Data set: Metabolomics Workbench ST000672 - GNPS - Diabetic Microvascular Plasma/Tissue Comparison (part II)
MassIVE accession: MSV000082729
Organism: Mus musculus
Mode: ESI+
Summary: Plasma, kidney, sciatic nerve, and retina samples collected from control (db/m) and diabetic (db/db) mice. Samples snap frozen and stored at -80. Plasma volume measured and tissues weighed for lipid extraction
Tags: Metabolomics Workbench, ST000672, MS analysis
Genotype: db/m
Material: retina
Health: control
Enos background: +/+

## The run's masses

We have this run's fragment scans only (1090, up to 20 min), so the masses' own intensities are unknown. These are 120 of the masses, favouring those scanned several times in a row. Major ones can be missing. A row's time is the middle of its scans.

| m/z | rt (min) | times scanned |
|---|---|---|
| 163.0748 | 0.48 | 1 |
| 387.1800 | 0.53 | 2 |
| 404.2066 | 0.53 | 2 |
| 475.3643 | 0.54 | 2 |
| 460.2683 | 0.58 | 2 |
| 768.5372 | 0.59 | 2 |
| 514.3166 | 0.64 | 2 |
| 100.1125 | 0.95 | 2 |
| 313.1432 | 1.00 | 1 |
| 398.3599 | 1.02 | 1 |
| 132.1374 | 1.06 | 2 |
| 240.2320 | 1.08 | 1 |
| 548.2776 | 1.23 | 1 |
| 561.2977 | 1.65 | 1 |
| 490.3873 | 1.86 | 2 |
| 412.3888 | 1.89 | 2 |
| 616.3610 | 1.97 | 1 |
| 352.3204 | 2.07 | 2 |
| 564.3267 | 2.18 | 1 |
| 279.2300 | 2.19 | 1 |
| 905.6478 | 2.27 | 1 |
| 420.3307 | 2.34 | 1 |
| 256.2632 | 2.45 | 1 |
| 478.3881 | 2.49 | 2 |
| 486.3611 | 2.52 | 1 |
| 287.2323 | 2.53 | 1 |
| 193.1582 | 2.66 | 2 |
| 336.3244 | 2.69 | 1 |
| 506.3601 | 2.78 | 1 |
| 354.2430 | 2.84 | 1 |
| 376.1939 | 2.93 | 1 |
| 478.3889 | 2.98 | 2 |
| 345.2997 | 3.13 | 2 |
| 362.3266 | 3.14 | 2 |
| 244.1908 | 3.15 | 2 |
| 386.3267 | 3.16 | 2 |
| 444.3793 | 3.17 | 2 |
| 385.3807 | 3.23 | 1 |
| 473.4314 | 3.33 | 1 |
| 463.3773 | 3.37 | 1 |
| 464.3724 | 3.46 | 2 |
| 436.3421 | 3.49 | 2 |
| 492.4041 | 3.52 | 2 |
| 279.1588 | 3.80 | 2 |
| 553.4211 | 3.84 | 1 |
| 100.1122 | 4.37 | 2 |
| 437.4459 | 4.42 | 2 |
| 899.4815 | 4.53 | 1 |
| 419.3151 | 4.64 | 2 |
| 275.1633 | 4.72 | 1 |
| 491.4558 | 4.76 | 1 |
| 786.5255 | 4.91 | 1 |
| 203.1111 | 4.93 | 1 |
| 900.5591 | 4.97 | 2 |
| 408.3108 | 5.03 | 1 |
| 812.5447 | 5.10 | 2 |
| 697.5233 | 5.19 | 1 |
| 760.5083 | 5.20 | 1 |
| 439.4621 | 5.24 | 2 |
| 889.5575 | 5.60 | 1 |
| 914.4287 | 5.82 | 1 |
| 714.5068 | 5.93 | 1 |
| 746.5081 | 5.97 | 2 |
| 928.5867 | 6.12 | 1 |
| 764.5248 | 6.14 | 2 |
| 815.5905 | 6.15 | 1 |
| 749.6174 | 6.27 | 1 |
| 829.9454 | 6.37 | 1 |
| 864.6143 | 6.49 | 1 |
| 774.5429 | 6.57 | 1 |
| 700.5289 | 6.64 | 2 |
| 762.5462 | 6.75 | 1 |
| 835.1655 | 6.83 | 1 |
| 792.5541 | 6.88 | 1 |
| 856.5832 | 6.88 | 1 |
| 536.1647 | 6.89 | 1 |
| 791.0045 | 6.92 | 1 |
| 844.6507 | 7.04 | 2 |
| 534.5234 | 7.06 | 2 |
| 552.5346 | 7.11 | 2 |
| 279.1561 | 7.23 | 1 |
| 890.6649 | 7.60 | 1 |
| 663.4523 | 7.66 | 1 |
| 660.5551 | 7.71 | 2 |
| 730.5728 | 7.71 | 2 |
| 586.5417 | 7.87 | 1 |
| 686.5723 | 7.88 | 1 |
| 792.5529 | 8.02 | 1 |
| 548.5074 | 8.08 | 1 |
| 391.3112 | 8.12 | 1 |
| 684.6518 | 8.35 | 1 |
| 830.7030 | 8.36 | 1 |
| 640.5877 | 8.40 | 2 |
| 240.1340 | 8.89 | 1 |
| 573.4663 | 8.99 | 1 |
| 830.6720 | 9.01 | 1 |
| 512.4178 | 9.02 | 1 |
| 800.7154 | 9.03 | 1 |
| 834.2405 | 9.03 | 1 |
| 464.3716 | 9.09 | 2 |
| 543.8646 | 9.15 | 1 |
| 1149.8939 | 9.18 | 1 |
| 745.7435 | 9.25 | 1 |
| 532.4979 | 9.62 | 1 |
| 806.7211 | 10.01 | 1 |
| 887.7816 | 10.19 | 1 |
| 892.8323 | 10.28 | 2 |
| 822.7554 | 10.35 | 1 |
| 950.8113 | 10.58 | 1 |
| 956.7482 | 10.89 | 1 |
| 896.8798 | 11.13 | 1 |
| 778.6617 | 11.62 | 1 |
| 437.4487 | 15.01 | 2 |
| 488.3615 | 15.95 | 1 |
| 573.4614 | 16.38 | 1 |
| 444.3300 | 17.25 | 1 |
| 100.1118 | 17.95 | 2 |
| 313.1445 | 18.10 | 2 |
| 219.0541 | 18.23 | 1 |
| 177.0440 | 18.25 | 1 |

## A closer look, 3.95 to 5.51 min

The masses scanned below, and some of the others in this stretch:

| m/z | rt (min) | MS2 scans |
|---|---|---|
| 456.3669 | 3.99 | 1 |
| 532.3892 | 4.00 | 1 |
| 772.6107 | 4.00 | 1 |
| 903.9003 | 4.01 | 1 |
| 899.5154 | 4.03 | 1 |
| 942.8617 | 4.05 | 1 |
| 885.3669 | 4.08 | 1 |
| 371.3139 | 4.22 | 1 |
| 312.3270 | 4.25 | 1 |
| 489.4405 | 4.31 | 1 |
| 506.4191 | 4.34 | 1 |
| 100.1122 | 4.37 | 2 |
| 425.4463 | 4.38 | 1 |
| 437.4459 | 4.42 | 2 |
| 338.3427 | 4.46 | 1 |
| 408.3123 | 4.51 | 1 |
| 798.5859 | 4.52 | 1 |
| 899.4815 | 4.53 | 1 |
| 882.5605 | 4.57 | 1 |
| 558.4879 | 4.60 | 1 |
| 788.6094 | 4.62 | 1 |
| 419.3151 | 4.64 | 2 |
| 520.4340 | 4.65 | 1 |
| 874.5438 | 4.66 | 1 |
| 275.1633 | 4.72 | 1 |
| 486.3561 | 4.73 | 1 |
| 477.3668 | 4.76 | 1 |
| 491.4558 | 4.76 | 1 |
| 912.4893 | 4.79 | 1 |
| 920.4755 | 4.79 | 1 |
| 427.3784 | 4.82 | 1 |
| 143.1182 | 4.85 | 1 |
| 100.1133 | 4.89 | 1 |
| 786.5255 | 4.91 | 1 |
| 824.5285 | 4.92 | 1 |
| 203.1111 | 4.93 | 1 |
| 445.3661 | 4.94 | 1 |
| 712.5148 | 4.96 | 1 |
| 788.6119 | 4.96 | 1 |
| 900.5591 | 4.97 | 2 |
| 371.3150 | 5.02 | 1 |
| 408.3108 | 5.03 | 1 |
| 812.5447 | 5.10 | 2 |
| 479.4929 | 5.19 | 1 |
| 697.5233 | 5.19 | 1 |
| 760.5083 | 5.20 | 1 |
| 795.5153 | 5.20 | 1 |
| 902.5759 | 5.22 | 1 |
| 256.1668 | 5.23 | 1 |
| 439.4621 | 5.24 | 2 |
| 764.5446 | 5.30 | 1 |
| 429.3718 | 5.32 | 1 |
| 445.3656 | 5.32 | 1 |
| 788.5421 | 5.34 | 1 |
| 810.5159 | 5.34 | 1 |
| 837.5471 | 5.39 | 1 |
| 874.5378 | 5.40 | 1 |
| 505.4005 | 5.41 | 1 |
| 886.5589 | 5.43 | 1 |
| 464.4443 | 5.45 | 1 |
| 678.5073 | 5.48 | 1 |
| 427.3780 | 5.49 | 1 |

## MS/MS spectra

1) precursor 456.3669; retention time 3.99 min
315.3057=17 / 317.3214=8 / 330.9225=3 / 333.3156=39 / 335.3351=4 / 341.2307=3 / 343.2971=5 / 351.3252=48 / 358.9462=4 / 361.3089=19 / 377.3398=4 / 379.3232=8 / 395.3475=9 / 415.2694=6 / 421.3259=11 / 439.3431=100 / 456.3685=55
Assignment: Ion C26H50NO5+, likely [M+NH4]+ of C26H46O5; structure open. Confidence 0.98. Class: Fatty Acyls.
Assigned peaks: 315.3057 C23H39+; 317.3214 C23H41+; 333.3156 C23H41O+; 351.3252 C23H43O2+; 361.3089 C24H41O2+; 379.3232 C24H43O3+ (loss of C2H7NO2); 439.3431 C26H47O5+ (loss of NH3); 456.3685 C26H50NO5+ (precursor)
Ranked candidates for C26H46O5 [M+NH4]+: 0.46 CCCCCCCCCCCCCCCCCC=C1CC(CO)(COC(C)=O)OC1=O; 0.54 other

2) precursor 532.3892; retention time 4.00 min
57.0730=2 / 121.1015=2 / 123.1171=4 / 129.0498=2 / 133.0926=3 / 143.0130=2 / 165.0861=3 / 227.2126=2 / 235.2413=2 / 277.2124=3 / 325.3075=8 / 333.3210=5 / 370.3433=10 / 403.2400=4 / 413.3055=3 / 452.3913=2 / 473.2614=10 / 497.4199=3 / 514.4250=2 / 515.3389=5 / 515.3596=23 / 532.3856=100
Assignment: Small ions: 123.1171 C9H15+, 121.1015 C9H13+. No confident formula. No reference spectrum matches.

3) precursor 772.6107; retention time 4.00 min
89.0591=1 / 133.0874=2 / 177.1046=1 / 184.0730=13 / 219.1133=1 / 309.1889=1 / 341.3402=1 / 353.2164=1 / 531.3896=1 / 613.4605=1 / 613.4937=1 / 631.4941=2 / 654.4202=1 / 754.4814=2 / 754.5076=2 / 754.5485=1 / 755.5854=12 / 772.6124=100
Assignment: Mass differences fit NH3 to 755.5854. Small ions: 89.0591 C4H9O2+. No confident formula. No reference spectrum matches.

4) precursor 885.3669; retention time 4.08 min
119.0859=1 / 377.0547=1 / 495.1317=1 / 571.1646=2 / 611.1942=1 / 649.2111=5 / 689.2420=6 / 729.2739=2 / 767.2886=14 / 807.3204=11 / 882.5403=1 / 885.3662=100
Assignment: Mass differences fit C6H6 to 807.3204. Small ions: 119.0859 C9H11+. No confident formula. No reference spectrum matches.

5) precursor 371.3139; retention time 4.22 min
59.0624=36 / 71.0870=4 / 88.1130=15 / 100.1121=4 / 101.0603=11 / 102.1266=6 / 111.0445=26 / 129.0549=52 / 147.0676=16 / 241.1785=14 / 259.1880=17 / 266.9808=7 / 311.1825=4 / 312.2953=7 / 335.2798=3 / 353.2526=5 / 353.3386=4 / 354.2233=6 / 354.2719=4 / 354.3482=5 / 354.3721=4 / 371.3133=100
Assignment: Ion formula C22H43O4+; adduct and structure open. This scan alone may not settle the call.

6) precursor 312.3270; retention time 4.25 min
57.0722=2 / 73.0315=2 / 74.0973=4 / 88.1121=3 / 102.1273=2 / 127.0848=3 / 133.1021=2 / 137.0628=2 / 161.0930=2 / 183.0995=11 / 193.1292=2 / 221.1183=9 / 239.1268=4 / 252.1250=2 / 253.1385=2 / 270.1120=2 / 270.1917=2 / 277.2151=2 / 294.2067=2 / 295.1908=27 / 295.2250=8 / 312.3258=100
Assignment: Small ions: 102.1273 C6H16N+, 88.1121 C5H14N+, 74.0973 C4H12N+. No confident formula. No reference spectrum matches.

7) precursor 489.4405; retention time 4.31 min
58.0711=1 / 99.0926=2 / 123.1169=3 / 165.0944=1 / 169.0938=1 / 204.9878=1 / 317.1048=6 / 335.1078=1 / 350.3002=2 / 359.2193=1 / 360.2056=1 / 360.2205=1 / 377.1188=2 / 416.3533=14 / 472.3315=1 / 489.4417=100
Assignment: Small ions: 123.1169 C9H15+, 99.0926 C5H11N2+. No confident formula. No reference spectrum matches.

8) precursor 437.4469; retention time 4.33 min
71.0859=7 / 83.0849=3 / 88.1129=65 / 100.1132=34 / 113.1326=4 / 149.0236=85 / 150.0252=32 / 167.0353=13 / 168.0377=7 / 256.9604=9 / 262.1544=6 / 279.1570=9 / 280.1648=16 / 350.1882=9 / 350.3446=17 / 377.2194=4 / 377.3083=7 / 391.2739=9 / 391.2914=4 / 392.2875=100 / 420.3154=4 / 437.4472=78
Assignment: Ion formula C28H57N2O+; adduct and structure open. This scan alone may not settle the call.

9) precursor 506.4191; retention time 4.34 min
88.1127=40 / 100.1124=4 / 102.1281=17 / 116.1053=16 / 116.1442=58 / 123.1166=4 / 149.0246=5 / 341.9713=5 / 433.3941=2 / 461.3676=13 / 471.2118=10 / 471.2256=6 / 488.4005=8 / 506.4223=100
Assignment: Ranked ion formulas (unconfirmed): C31H56NO4+ 0.64. If C31H56NO4+: fragment formulas: 149.0246 C8H5O3+, 123.1166 C9H15+, 116.1442 C7H18N+, 102.1281 C6H16N+, 100.1124 C6H14N+, 88.1127 C5H14N+. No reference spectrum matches.

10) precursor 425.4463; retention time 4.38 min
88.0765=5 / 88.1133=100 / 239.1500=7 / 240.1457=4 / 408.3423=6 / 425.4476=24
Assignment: Small ions: 88.1133 C5H14N+. Ranked ion formulas (unconfirmed): C27H57N2O+ 0.41. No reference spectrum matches.

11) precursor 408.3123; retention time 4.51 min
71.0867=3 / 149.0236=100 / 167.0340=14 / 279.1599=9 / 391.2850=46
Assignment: Ion C24H42NO4+, likely [M+NH4]+ of C24H38O4; structure open. Confidence 0.96. Class: Benzene and substituted derivatives.
Assigned peaks: 149.0236 C8H5O3+; 167.0340 C8H7O4+; 279.1599 C16H23O4+; 391.2850 C24H39O4+ (loss of NH3)
Ranked candidates for C24H38O4 [M+NH4]+: 0.43 Bis(2-ethylhexyl) terephthalate, CCCCC(CC)COC(=O)c1ccc(C(=O)OCC(CC)CCCC)cc1; 0.05 bis(2-ethylhexyl) benzene-1,3-dicarboxylate, CCCCC(CC)COC(=O)c1cccc(C(=O)OCC(CC)CCCC)c1; 0.52 other

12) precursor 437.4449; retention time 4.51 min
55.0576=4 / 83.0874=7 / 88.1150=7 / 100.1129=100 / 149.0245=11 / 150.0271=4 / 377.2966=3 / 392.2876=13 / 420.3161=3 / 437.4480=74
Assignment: Ion C28H57N2O+, likely [M+H]+ of C28H56N2O; structure open. Confidence 0.95.
Assigned peaks: 100.1129 C6H14N+; 437.4480 C28H57N2O+ (precursor)

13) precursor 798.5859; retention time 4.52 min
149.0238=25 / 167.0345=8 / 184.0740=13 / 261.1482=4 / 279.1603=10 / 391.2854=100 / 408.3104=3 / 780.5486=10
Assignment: Comes out with scan 11, and the two masses fit one molecule, C24H38O4, as [M+NH4]+ there and [2M+NH4]+ here. So this ion is probably C48H80NO8+.
Assigned peaks: 149.0238 C8H5O3+; 167.0345 C8H7O4+; 279.1603 C16H23O4+; 391.2854 C24H39O4+

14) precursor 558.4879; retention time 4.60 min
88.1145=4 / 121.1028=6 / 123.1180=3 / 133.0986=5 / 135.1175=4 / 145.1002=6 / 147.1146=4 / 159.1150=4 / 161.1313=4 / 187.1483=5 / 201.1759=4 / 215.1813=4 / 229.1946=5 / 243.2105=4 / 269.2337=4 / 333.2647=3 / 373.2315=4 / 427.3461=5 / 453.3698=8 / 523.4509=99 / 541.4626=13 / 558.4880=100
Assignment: Mass differences fit NH3 to 541.4626, H2O + NH3 to 523.4509. Ranked ion formulas (unconfirmed): C36H64NO3+ 0.85. If C36H64NO3+: peaks explained: 541.4626 C36H61O3+, 523.4509 C36H59O2+, 229.1946 C17H25+, 187.1483 C14H19+. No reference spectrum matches.

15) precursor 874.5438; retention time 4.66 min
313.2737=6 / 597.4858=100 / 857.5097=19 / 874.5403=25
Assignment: Ion C45H81NO13P+, likely [M+NH4]+ of C45H77O13P; structure open. Confidence 0.97. Class: Glycerophospholipids.
Assigned peaks: 313.2737 C19H37O3+; 874.5403 C45H81NO13P+ (precursor)

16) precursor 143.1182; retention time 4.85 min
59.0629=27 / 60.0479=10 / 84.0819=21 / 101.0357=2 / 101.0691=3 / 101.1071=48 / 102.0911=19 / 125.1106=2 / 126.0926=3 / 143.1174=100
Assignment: Ion formula C7H15N2O+; adduct and structure open. Confidence 0.97.
Assigned peaks: 84.0819 C5H10N+ (loss of C2H5NO); 101.1071 C5H13N2+ (loss of C2H2O); 102.0911 C5H12NO+ (loss of C2H3N); 143.1174 C7H15N2O+ (precursor)

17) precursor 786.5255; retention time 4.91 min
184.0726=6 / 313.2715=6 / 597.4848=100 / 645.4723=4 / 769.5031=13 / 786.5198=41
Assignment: Fragments are those of a phosphatidylglycerol (or its isomer BMP). Mass fits PG 36:5, C42H73O10P, as [M+NH4]+.
Assigned peaks: 769.5031 C42H74O10P+ (loss of NH3); 786.5198 C42H77NO10P+ (precursor)

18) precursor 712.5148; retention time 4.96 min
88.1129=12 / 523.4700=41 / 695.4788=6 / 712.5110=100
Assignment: Precursor ion composition C36H75NO10P+; no structure assigned.
Assigned peaks: 88.1129 C5H14N+; 523.4700 C33H63O4+; 712.5110 C36H75NO10P+ (precursor)

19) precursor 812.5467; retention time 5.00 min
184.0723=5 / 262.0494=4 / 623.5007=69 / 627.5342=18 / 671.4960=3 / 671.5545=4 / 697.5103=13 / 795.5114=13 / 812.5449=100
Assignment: PG 38:6, C44H75O10P, [M+NH4]+; phosphatidylglycerol (or its isomer BMP) by its class-specific fragments.
Assigned peaks: 627.5342 C41H71O4+; 671.5545 C43H76O3P+; 812.5449 C44H79NO10P+ (precursor)

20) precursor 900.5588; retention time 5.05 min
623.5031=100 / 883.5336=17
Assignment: phosphatidylinositol; PI 38:6; C47H79O13P; [M+NH4]+. Only the total of carbons and double bonds is known.
Assigned peaks: 883.5336 C47H80O13P+ (loss of NH3)

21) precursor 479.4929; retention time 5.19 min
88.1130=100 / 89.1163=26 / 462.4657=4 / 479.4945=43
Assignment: Ion C31H63N2O+, likely [M+H]+ of C31H62N2O; structure open. Confidence 0.94. Class: Fatty Acyls.
Assigned peaks: 88.1130 C5H14N+; 479.4945 C31H63N2O+ (precursor)
Ranked candidates for C31H62N2O [M+H]+: 0.22 CCCCCCCCCCCCCCCCCCCCCC(=O)NC1CC(C)(C)NC(C)(C)C1 (in silico); 0.78 other

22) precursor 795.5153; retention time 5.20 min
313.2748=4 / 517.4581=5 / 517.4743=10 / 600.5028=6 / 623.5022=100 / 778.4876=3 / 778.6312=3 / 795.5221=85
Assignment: Best ion formula, uncertain: C44H76O10P+.

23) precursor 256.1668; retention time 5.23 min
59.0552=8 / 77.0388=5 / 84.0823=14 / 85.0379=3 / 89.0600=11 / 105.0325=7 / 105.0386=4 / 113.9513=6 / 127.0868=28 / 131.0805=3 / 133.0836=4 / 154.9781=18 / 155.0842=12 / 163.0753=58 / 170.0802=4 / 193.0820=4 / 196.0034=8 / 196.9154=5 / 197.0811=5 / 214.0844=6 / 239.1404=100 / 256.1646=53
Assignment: Best ion formula, uncertain: C12H22N3O3+. This scan alone may not settle the call. Confidence 0.74.
Assigned peaks: 77.0388 C6H5+; 127.0868 C6H11N2O+; 163.0753 C10H11O2+; 170.0802 C8H12NO3+ (loss of C4H10N2); 239.1404 C12H19N2O3+ (loss of NH3); 256.1646 C12H22N3O3+ (precursor)

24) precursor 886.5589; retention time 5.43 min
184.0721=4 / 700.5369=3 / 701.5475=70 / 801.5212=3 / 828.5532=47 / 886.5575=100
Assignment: Fragments are those of a phosphatidylserine. Mass fits PS 44:9, C50H80NO10P, as [M+H]+. Sum composition; the individual chains are not resolved.
Assigned peaks: 828.5532 C48H79NO8P+ (loss of C2H2O2); 886.5575 C50H81NO10P+ (precursor)

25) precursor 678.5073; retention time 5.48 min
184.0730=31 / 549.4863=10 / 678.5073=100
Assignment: Ion C36H73NO8P+, likely [M+H]+ of C36H72NO8P; structure open. Confidence 0.98. Class: Glycerophospholipids.
Assigned peaks: 184.0730 C5H15NO4P+; 549.4863 C35H65O4+; 678.5073 C36H73NO8P+ (precursor)

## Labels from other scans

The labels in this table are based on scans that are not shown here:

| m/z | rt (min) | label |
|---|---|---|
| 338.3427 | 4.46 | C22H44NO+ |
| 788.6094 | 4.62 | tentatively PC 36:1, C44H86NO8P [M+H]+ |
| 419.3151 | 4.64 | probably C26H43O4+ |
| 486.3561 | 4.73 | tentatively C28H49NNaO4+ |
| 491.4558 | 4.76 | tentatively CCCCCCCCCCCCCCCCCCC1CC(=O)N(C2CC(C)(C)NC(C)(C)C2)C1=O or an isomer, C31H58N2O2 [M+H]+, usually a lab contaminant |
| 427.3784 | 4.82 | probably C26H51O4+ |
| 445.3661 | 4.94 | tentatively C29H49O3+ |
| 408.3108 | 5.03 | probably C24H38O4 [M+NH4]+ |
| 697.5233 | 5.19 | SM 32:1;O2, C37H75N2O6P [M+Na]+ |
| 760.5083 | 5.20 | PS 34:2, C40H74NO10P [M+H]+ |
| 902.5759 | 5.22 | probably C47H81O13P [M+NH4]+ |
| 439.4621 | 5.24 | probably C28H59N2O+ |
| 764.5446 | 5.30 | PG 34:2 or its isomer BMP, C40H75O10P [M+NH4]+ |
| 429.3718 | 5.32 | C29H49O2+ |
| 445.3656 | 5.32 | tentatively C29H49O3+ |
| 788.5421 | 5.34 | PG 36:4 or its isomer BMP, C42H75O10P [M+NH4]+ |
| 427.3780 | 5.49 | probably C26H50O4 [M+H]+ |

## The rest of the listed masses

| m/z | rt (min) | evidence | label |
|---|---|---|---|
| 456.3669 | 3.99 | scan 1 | probably C26H46O5 [M+NH4]+ |
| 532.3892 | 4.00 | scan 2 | not assigned |
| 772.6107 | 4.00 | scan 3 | not assigned |
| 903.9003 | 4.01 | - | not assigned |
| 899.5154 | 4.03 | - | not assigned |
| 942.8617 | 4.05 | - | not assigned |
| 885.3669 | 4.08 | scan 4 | not assigned |
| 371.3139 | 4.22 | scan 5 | probably C22H43O4+ |
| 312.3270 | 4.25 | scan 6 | not assigned |
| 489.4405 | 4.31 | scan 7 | not assigned |
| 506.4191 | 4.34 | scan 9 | not assigned |
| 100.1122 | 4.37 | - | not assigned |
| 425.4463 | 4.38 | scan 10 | not assigned |
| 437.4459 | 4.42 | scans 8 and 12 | probably C28H56N2O [M+H]+ |
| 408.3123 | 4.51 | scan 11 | probably C24H38O4 [M+NH4]+ |
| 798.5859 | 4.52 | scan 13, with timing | probably [2M+NH4]+ of the molecule that gives 408.3123 (C24H38O4) |
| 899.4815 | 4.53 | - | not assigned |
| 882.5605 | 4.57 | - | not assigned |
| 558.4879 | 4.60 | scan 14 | not assigned |
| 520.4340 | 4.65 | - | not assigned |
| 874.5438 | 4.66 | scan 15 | probably C45H77O13P [M+NH4]+ |
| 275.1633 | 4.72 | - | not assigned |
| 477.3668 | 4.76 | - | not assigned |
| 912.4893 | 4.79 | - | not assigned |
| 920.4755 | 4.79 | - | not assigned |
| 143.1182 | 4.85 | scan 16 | C7H15N2O+ |
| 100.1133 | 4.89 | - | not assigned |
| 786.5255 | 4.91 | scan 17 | PG 36:5 or its isomer BMP, C42H73O10P [M+NH4]+ |
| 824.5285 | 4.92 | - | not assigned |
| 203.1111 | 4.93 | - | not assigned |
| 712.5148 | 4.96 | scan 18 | C36H75NO10P+ |
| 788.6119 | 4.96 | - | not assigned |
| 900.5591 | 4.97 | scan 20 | PI 38:6, C47H79O13P [M+NH4]+ |
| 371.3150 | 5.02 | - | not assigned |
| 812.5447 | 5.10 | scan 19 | PG 38:6 or its isomer BMP, C44H75O10P [M+NH4]+ |
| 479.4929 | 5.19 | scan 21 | probably C31H62N2O [M+H]+ |
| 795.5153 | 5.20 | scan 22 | tentatively C44H76O10P+ |
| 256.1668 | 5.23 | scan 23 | tentatively C12H22N3O3+ |
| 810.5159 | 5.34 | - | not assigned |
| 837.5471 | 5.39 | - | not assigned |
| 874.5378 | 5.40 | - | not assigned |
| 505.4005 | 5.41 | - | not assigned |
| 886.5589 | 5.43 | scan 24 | PS 44:9, C50H80NO10P [M+H]+ |
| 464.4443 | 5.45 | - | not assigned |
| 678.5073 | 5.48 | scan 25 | probably C36H72NO8P [M+H]+ |

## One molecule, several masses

- At 4.51 min, 2 masses probably come from one molecule, C24H38O4: 408.3123 [M+NH4]+ and 798.5859 [2M+NH4]+.